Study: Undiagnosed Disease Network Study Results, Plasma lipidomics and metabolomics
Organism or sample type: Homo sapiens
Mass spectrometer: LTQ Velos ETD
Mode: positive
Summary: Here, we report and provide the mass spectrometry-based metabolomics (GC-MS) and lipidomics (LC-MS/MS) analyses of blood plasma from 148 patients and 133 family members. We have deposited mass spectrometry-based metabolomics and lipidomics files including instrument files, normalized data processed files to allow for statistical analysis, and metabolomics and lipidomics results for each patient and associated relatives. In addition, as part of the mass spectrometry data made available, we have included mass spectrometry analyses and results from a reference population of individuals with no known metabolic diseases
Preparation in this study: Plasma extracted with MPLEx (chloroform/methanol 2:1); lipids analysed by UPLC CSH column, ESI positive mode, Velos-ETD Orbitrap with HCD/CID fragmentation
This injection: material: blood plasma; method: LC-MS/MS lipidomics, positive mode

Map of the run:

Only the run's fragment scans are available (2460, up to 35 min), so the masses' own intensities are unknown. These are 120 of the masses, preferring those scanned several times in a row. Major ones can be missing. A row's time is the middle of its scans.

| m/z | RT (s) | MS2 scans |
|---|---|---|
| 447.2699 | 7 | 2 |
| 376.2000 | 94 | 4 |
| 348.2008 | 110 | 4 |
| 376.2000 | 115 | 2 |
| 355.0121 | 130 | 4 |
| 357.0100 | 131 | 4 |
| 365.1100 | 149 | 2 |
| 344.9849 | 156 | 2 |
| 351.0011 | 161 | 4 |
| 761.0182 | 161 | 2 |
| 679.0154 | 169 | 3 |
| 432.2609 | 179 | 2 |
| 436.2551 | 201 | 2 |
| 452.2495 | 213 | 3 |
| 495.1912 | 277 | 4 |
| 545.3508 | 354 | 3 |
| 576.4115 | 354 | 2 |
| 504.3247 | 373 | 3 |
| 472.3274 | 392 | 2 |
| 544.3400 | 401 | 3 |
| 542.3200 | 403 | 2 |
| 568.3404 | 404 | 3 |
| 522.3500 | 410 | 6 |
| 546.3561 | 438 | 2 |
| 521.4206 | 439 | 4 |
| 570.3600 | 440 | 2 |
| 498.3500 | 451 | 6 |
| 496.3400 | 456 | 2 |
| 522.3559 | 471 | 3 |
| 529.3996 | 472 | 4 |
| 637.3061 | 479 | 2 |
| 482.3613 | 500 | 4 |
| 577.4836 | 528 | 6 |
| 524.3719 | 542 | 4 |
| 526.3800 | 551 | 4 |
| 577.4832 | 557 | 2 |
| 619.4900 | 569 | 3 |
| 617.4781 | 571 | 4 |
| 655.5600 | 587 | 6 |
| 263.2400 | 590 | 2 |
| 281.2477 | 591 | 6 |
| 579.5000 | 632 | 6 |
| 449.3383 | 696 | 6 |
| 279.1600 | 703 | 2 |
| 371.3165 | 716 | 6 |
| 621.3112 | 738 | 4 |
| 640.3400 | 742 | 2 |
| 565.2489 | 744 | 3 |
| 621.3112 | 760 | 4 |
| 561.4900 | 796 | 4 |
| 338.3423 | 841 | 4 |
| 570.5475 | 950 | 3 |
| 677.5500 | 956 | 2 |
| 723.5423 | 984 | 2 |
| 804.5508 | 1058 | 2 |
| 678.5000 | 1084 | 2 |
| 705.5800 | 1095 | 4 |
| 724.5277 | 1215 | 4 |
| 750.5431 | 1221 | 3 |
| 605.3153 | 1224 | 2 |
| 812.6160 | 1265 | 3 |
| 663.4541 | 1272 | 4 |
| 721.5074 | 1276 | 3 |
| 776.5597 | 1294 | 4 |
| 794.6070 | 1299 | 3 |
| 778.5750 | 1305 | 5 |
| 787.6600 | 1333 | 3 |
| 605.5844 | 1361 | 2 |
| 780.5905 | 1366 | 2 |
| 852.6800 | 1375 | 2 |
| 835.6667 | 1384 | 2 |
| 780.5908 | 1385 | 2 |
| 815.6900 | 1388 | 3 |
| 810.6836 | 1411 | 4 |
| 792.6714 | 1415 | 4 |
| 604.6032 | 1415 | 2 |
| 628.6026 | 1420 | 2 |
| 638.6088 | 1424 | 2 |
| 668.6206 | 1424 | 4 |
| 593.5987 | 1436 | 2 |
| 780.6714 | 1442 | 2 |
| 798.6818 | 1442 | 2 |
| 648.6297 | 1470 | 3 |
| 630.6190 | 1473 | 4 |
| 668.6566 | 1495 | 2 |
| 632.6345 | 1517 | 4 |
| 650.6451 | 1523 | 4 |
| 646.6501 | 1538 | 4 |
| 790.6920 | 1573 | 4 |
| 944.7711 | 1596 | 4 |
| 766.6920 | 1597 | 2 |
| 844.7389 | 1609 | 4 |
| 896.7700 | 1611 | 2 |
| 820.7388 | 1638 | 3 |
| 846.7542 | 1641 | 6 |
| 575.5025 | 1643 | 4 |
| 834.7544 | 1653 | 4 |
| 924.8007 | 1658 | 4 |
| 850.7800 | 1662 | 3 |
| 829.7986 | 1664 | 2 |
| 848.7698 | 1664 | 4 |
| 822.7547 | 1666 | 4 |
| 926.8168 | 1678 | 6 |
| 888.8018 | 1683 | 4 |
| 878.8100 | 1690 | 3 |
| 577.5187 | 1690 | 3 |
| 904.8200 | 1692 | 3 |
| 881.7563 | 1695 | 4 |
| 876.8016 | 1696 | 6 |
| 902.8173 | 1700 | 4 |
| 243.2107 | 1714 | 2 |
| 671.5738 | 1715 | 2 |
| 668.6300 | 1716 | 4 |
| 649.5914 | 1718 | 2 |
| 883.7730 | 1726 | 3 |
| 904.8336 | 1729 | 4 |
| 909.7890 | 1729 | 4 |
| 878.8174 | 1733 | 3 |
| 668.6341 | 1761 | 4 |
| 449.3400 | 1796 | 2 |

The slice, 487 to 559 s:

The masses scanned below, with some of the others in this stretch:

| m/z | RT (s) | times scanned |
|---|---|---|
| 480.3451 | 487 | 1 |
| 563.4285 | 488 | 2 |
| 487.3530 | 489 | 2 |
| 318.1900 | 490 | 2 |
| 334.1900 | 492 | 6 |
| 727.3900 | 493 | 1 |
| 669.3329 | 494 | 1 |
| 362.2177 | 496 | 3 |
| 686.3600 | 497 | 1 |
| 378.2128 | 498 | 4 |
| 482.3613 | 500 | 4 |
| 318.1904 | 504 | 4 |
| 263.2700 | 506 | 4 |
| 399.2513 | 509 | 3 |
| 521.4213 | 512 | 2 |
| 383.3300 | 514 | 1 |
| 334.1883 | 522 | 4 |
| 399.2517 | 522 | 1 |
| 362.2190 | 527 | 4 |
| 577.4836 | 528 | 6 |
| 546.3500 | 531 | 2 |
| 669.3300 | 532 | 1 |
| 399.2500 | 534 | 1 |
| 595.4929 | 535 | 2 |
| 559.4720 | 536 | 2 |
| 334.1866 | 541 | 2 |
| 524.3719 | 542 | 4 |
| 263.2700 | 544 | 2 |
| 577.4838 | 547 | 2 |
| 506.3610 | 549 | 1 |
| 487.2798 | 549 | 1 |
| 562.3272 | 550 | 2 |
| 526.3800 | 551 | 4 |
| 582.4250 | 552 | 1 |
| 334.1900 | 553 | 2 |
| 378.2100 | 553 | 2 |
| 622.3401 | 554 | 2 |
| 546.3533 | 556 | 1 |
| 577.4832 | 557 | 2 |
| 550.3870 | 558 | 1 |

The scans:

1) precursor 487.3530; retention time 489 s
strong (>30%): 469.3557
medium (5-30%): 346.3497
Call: Tentative composition C29H47N2O4+. A better scan would help confirm this. Much of the strong signal is not assigned to this ion.

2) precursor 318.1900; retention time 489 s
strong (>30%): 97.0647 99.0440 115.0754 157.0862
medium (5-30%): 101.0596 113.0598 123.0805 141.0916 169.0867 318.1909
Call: C15H28NO6+; most likely C15H24O6 as [M+NH4]+. No structure assigned.
Peak assignments: m/z 97.0647 C6H9O+; m/z 99.0440 C5H7O2+; m/z 101.0596 C5H9O2+; m/z 113.0598 C6H9O2+; m/z 115.0754 C6H11O2+; m/z 123.0805 C8H11O+; m/z 141.0916 C8H13O2+; m/z 157.0862 C8H13O3+; m/z 169.0867 C9H13O3+; m/z 318.1909 C15H28NO6+ precursor

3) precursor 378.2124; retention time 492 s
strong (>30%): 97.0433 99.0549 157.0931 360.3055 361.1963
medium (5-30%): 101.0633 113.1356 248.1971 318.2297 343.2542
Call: Tentative composition C17H32NO8+. A better scan would help confirm this.

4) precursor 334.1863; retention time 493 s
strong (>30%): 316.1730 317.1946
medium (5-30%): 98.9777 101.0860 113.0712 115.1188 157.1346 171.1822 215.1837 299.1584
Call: Low-mass fragments fit 157.1346 C8H17N2O+, 113.0712 C5H9N2O+. No confident formula. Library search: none.

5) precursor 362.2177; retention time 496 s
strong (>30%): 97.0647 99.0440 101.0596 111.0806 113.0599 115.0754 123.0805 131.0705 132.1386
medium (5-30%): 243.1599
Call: Ion formula C17H32NO7+; adduct and structure open.
Peak assignments: m/z 97.0647 C6H9O+; m/z 99.0440 C5H7O2+; m/z 101.0596 C5H9O2+; m/z 111.0806 C7H11O+; m/z 113.0599 C6H9O2+; m/z 115.0754 C6H11O2+; m/z 123.0805 C8H11O+; m/z 131.0705 C6H11O3+; m/z 243.1599 C13H23O4+

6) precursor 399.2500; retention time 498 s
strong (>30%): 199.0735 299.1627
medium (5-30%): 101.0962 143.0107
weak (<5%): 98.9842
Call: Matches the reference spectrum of Tri(butoxyethyl)phosphate. Formula C18H39O7P, ion [M+H]+, structure CCCCOCCOP(=O)(OCCOCCCC)OCCOCCCC. Compound class: Organic acids and derivatives / Organic phosphoric acids and derivatives.
Peak assignments: m/z 98.9842 H4O4P+; m/z 101.0962 C6H13O+; m/z 143.0107 C2H8O5P+; m/z 199.0735 C6H16O5P+; m/z 299.1627 C12H28O6P+

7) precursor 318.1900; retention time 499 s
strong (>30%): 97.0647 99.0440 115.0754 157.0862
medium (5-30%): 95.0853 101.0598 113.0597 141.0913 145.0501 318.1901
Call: C15H28NO6+; most likely C15H24O6 as [M+NH4]+. No structure assigned.
Peak assignments: m/z 95.0853 C7H11+; m/z 97.0647 C6H9O+; m/z 99.0440 C5H7O2+; m/z 101.0598 C5H9O2+; m/z 113.0597 C6H9O2+; m/z 115.0754 C6H11O2+; m/z 141.0913 C8H13O2+; m/z 145.0501 C6H9O4+; m/z 157.0862 C8H13O3+; m/z 318.1901 C15H28NO6+ precursor

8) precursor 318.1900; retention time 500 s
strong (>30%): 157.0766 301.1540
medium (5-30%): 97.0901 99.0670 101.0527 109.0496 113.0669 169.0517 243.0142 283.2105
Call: Ion formula C15H28NO6+; adduct and structure open. A better scan would help confirm this.

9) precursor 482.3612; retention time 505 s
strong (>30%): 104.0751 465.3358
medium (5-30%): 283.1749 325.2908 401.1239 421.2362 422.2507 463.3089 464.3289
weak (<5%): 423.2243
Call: Tentative composition C24H53NO6P+. A better scan would help confirm this.
Peak assignments: m/z 465.3358 C24H50O6P+

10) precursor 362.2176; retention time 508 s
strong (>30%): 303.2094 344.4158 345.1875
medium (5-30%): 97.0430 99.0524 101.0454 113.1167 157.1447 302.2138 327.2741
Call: Ion formula C17H32NO7+; adduct and structure open. A better scan would help confirm this.

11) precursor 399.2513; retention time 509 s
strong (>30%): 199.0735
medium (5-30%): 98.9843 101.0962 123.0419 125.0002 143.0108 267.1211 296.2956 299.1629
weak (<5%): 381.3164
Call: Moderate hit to Tri(butoxyethyl)phosphate, CCCCOCCOP(=O)(OCCOCCCC)OCCOCCCC; C18H39O7P as [M+H]+. The formula is firmer than the structure. Class: Organic acids and derivatives / Organic phosphoric acids and derivatives.
Peak assignments: m/z 98.9843 H4O4P+; m/z 101.0962 C6H13O+; m/z 125.0002 C2H6O4P+; m/z 143.0108 C2H8O5P+; m/z 199.0735 C6H16O5P+; m/z 299.1629 C12H28O6P+

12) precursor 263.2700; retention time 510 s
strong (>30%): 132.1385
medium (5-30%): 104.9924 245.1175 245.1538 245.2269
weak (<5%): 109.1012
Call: Tentative composition C14H35N2O2+.
Peak assignments: m/z 109.1012 C8H13+; m/z 132.1385 C7H18NO+

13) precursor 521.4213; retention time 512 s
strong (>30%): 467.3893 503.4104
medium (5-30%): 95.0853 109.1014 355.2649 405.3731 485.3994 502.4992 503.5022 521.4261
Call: Tentative composition C32H57O5+.
Peak assignments: m/z 95.0853 C7H11+; m/z 109.1014 C8H13+; m/z 405.3731 C27H49O2+; m/z 467.3893 C32H51O2+; m/z 485.3994 C32H53O3+; m/z 503.4104 C32H55O4+; m/z 521.4261 C32H57O5+ precursor

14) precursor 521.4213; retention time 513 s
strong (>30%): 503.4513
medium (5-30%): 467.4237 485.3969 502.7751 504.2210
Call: Tentative composition C32H57O5+. A better scan would help confirm this. Much of the strong signal is not assigned to this ion.

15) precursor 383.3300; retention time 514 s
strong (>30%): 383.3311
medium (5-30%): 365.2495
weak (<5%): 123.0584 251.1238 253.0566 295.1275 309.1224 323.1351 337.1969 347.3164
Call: Tentative composition C27H43O+. A better scan would help confirm this.

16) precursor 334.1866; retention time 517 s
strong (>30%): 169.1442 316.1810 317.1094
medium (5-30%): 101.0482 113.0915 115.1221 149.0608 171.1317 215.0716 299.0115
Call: Tentative composition C15H28NO7+. A better scan would help confirm this.

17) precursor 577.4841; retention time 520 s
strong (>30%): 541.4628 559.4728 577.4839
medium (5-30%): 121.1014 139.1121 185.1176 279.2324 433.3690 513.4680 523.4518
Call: Ion formula C36H65O5+; adduct and structure open.
Peak assignments: m/z 121.1014 C9H13+; m/z 139.1121 C9H15O+; m/z 185.1176 C10H17O3+; m/z 279.2324 C18H31O2+; m/z 433.3690 C28H49O3+; m/z 513.4680 C35H61O2+; m/z 523.4518 C36H59O2+; m/z 541.4628 C36H61O3+; m/z 559.4728 C36H63O4+; m/z 577.4839 C36H65O5+ precursor

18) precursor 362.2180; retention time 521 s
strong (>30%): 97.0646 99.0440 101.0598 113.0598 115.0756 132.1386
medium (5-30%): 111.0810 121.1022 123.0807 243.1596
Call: Ion formula C17H32NO7+; adduct and structure open.
Peak assignments: m/z 97.0646 C6H9O+; m/z 99.0440 C5H7O2+; m/z 101.0598 C5H9O2+; m/z 111.0810 C7H11O+; m/z 113.0598 C6H9O2+; m/z 115.0756 C6H11O2+; m/z 121.1022 C9H13+; m/z 123.0807 C8H11O+; m/z 243.1596 C13H23O4+

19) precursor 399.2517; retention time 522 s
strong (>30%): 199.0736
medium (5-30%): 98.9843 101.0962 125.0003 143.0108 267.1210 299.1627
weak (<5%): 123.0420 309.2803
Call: Level 3: C18H39O7P | [M+H]+ | Tri(butoxyethyl)phosphate or isomer | CCCCOCCOP(=O)(OCCOCCCC)OCCOCCCC. (Organic phosphoric acids and derivatives).
Peak assignments: m/z 98.9843 H4O4P+; m/z 101.0962 C6H13O+; m/z 125.0003 C2H6O4P+; m/z 143.0108 C2H8O5P+; m/z 199.0736 C6H16O5P+; m/z 299.1627 C12H28O6P+

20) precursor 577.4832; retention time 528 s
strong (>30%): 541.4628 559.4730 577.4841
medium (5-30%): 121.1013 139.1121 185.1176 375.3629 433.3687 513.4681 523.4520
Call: Ion formula C36H65O5+; adduct and structure open.
Peak assignments: m/z 121.1013 C9H13+; m/z 139.1121 C9H15O+; m/z 185.1176 C10H17O3+; m/z 375.3629 C26H47O+; m/z 433.3687 C28H49O3+; m/z 513.4681 C35H61O2+; m/z 523.4520 C36H59O2+; m/z 541.4628 C36H61O3+; m/z 559.4730 C36H63O4+; m/z 577.4841 C36H65O5+ precursor

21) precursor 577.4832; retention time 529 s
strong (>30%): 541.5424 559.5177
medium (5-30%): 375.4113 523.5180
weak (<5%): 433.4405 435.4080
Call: Ion formula C36H65O5+; adduct and structure open. A better scan would help confirm this. Much of the strong signal is not assigned to this ion.

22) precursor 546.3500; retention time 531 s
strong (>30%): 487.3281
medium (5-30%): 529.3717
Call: Ion formula C26H54NNaO7P+; adduct and structure open. A better scan would help confirm this. Much of the strong signal is not assigned to this ion.

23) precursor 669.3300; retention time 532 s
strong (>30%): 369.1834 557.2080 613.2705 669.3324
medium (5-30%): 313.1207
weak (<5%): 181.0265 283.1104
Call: Precursor loses C4H8 to 613.2705. Formula candidates: C41H46N2NaO5+ 0.36. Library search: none.

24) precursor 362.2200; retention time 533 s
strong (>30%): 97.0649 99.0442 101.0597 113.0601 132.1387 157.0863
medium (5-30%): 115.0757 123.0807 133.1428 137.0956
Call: Ion formula C17H32NO7+; adduct and structure open.
Peak assignments: m/z 97.0649 C6H9O+; m/z 99.0442 C5H7O2+; m/z 101.0597 C5H9O2+; m/z 113.0601 C6H9O2+; m/z 115.0757 C6H11O2+; m/z 123.0807 C8H11O+; m/z 137.0956 C9H13O+; m/z 157.0863 C8H13O3+

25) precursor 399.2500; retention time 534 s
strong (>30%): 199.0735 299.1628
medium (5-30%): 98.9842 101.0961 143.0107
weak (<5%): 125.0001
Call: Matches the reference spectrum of Tri(butoxyethyl)phosphate. Formula C18H39O7P, ion [M+H]+, structure CCCCOCCOP(=O)(OCCOCCCC)OCCOCCCC. Compound class: Organic phosphoric acids and derivatives.
Peak assignments: m/z 98.9842 H4O4P+; m/z 101.0961 C6H13O+; m/z 125.0001 C2H6O4P+; m/z 143.0107 C2H8O5P+; m/z 199.0735 C6H16O5P+; m/z 299.1628 C12H28O6P+

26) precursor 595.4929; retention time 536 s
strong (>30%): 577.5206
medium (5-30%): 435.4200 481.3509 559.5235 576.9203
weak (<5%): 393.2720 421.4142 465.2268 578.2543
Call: Tentative composition C36H67O6+. Another ion of the same compound would help confirm this. Much of the strong signal is not assigned to this ion.

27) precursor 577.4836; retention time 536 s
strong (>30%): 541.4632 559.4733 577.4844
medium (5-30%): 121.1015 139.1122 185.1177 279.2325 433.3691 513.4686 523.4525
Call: Ion formula C36H65O5+; adduct and structure open.
Peak assignments: m/z 121.1015 C9H13+; m/z 139.1122 C9H15O+; m/z 185.1177 C10H17O3+; m/z 279.2325 C18H31O2+; m/z 433.3691 C28H49O3+; m/z 513.4686 C35H61O2+; m/z 523.4525 C36H59O2+; m/z 541.4632 C36H61O3+; m/z 559.4733 C36H63O4+; m/z 577.4844 C36H65O5+ precursor

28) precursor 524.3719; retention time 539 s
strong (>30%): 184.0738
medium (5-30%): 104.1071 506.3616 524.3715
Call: LPC 18:0, C26H54NO7P, [M+H]+; lysophosphatidylcholine by its class-specific fragments.
Peak assignments: m/z 104.1071 C5H14NO+; m/z 184.0738 C5H15NO4P+; m/z 506.3616 C26H53NO6P+; m/z 524.3715 C26H55NO7P+ precursor

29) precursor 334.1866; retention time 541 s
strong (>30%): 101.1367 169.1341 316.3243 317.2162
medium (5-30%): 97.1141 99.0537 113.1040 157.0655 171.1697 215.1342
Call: Low-mass fragments fit 169.1341 C9H17N2O+. No confident formula. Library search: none.

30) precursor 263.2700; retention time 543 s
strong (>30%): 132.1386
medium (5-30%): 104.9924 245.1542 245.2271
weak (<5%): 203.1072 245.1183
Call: Tentative composition C14H35N2O2+.
Peak assignments: m/z 132.1386 C7H18NO+

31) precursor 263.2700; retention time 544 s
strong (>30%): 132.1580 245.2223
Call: Tentative composition C14H35N2O2+. A better scan would help confirm this. Much of the strong signal is not assigned to this ion.

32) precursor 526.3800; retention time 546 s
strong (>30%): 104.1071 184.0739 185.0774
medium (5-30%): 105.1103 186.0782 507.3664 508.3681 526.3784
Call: Tentative composition C26H55NO7P+. The selected precursor is its M+2 isotope peak.

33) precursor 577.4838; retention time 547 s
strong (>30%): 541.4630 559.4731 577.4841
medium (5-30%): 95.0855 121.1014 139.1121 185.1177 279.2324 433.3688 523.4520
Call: Ion formula C36H65O5+; adduct and structure open.
Peak assignments: m/z 95.0855 C7H11+; m/z 121.1014 C9H13+; m/z 139.1121 C9H15O+; m/z 185.1177 C10H17O3+; m/z 279.2324 C18H31O2+; m/z 433.3688 C28H49O3+; m/z 523.4520 C36H59O2+; m/z 541.4630 C36H61O3+; m/z 559.4731 C36H63O4+; m/z 577.4841 C36H65O5+ precursor

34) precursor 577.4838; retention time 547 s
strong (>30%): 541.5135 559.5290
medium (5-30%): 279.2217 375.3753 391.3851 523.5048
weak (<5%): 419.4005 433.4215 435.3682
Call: Ion formula C36H65O5+; adduct and structure open. A better scan would help confirm this. Much of the strong signal is not assigned to this ion.

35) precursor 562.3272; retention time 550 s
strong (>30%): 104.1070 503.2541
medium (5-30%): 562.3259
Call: Tentatively the lipid LPC 18:0 (C26H54NO7P, [M+K]+).
Peak assignments: m/z 104.1070 C5H14NO+; m/z 503.2541 C23H45KO7P+; m/z 562.3259 C26H54KNO7P+ precursor

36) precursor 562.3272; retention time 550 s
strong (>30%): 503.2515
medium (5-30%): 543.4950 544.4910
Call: Tentatively the lipid LPC 18:0 (C26H54NO7P, [M+K]+). A better scan would help confirm this.
Peak assignments: m/z 503.2515 C23H45KO7P+

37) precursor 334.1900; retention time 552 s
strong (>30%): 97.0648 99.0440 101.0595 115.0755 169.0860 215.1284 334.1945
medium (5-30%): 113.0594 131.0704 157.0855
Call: No confident formula. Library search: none.

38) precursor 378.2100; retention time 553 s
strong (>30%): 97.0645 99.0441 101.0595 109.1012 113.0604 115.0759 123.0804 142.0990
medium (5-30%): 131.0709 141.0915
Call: Low-mass fragments fit 141.0915 C8H13O2+, 131.0709 C6H11O3+, 115.0759 C6H11O2+, 113.0604 C6H9O2+, 109.1012 C8H13+. Formula candidates: C21H32NO3S+ 0.41. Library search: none.

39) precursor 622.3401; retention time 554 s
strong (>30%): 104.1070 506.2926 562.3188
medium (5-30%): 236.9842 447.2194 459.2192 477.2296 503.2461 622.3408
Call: Precursor loses C2H4O2 to 562.3188. Low-mass fragments fit 104.1070 C5H14NO+. Commonly read as 104.1070 (choline), though other structures fit. No confident formula. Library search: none.

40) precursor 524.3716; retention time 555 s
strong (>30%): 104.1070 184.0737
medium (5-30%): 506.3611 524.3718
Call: [M+H]+ of LPC 18:0, C26H54NO7P (rule-based lipid annotation).
Peak assignments: m/z 104.1070 C5H14NO+; m/z 184.0737 C5H15NO4P+; m/z 506.3611 C26H53NO6P+; m/z 524.3718 C26H55NO7P+ precursor

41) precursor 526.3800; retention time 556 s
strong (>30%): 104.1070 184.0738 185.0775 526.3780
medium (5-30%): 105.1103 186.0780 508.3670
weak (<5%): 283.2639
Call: Tentative composition C26H55NO7P+. The selected precursor is its M+2 isotope peak.

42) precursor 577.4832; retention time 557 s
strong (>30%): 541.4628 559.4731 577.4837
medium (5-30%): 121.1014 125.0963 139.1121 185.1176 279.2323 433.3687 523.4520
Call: Ion formula C36H65O5+; adduct and structure open.
Peak assignments: m/z 121.1014 C9H13+; m/z 125.0963 C8H13O+; m/z 139.1121 C9H15O+; m/z 185.1176 C10H17O3+; m/z 279.2323 C18H31O2+; m/z 433.3687 C28H49O3+; m/z 523.4520 C36H59O2+; m/z 541.4628 C36H61O3+; m/z 559.4731 C36H63O4+; m/z 577.4837 C36H65O5+ precursor

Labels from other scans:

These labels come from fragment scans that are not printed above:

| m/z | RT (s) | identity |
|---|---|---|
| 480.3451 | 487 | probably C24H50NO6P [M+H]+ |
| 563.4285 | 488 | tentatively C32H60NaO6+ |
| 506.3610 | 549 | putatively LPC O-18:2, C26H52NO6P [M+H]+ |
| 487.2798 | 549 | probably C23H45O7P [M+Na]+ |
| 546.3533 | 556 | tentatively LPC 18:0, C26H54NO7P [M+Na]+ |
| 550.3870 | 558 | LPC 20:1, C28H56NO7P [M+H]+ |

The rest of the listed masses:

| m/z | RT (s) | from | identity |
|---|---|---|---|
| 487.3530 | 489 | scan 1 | tentatively C29H47N2O4+ (the spectrum may be mixed) |
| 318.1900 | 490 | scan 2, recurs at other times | probably C15H24O6 [M+NH4]+ (perhaps background, or a peak's tail) |
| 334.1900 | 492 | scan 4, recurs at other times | unlabelled (perhaps background, or a peak's tail) |
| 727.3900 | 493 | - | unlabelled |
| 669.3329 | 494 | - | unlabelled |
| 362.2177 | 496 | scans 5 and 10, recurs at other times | C17H32NO7+ (perhaps background, or a peak's tail) |
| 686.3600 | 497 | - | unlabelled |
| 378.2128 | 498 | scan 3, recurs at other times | tentatively C17H32NO8+ (perhaps background, or a peak's tail) |
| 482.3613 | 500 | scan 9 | tentatively C24H53NO6P+ |
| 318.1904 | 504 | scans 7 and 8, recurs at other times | probably C15H24O6 [M+NH4]+ (perhaps background, or a peak's tail) |
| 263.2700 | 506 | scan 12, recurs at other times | tentatively C14H35N2O2+ (perhaps background, or a peak's tail) |
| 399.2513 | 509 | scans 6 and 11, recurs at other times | putatively Tri(butoxyethyl)phosphate, C18H39O7P [M+H]+, usually a lab contaminant (perhaps background, or a peak's tail) |
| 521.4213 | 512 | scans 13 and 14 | tentatively C32H57O5+ |
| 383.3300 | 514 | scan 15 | tentatively C27H43O+ |
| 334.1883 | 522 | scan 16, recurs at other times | tentatively C15H28NO7+ (perhaps background, or a peak's tail) |
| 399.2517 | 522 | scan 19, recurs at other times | tentatively Tri(butoxyethyl)phosphate or an isomer, C18H39O7P [M+H]+, usually a lab contaminant (perhaps background, or a peak's tail) |
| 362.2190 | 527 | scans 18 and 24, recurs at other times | C17H32NO7+ (perhaps background, or a peak's tail) |
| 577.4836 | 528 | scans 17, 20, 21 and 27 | C36H65O5+ |
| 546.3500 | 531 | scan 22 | probably C26H54NNaO7P+ (the spectrum may be mixed) |
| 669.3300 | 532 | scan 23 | unlabelled |
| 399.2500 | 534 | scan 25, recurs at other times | putatively Tri(butoxyethyl)phosphate, C18H39O7P [M+H]+, usually a lab contaminant (perhaps background, or a peak's tail) |
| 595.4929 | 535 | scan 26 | tentatively C36H67O6+ (the spectrum may be mixed) |
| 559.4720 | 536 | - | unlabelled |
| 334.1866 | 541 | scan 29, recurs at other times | unlabelled (perhaps background, or a peak's tail) |
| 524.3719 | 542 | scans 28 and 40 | LPC 18:0, C26H54NO7P [M+H]+ |
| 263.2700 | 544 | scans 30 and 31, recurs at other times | tentatively C14H35N2O2+ (perhaps background, or a peak's tail) |
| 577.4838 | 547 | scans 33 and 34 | C36H65O5+ |
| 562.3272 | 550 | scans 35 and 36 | tentatively LPC 18:0, C26H54NO7P [M+K]+ |
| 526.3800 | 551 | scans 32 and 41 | perhaps an isotope peak of C26H55NO7P+ |
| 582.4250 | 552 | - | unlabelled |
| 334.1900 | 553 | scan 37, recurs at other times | unlabelled (perhaps background, or a peak's tail) |
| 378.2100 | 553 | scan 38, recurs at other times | unlabelled (perhaps background, or a peak's tail) |
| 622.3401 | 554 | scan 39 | unlabelled |
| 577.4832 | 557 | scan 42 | C36H65O5+ |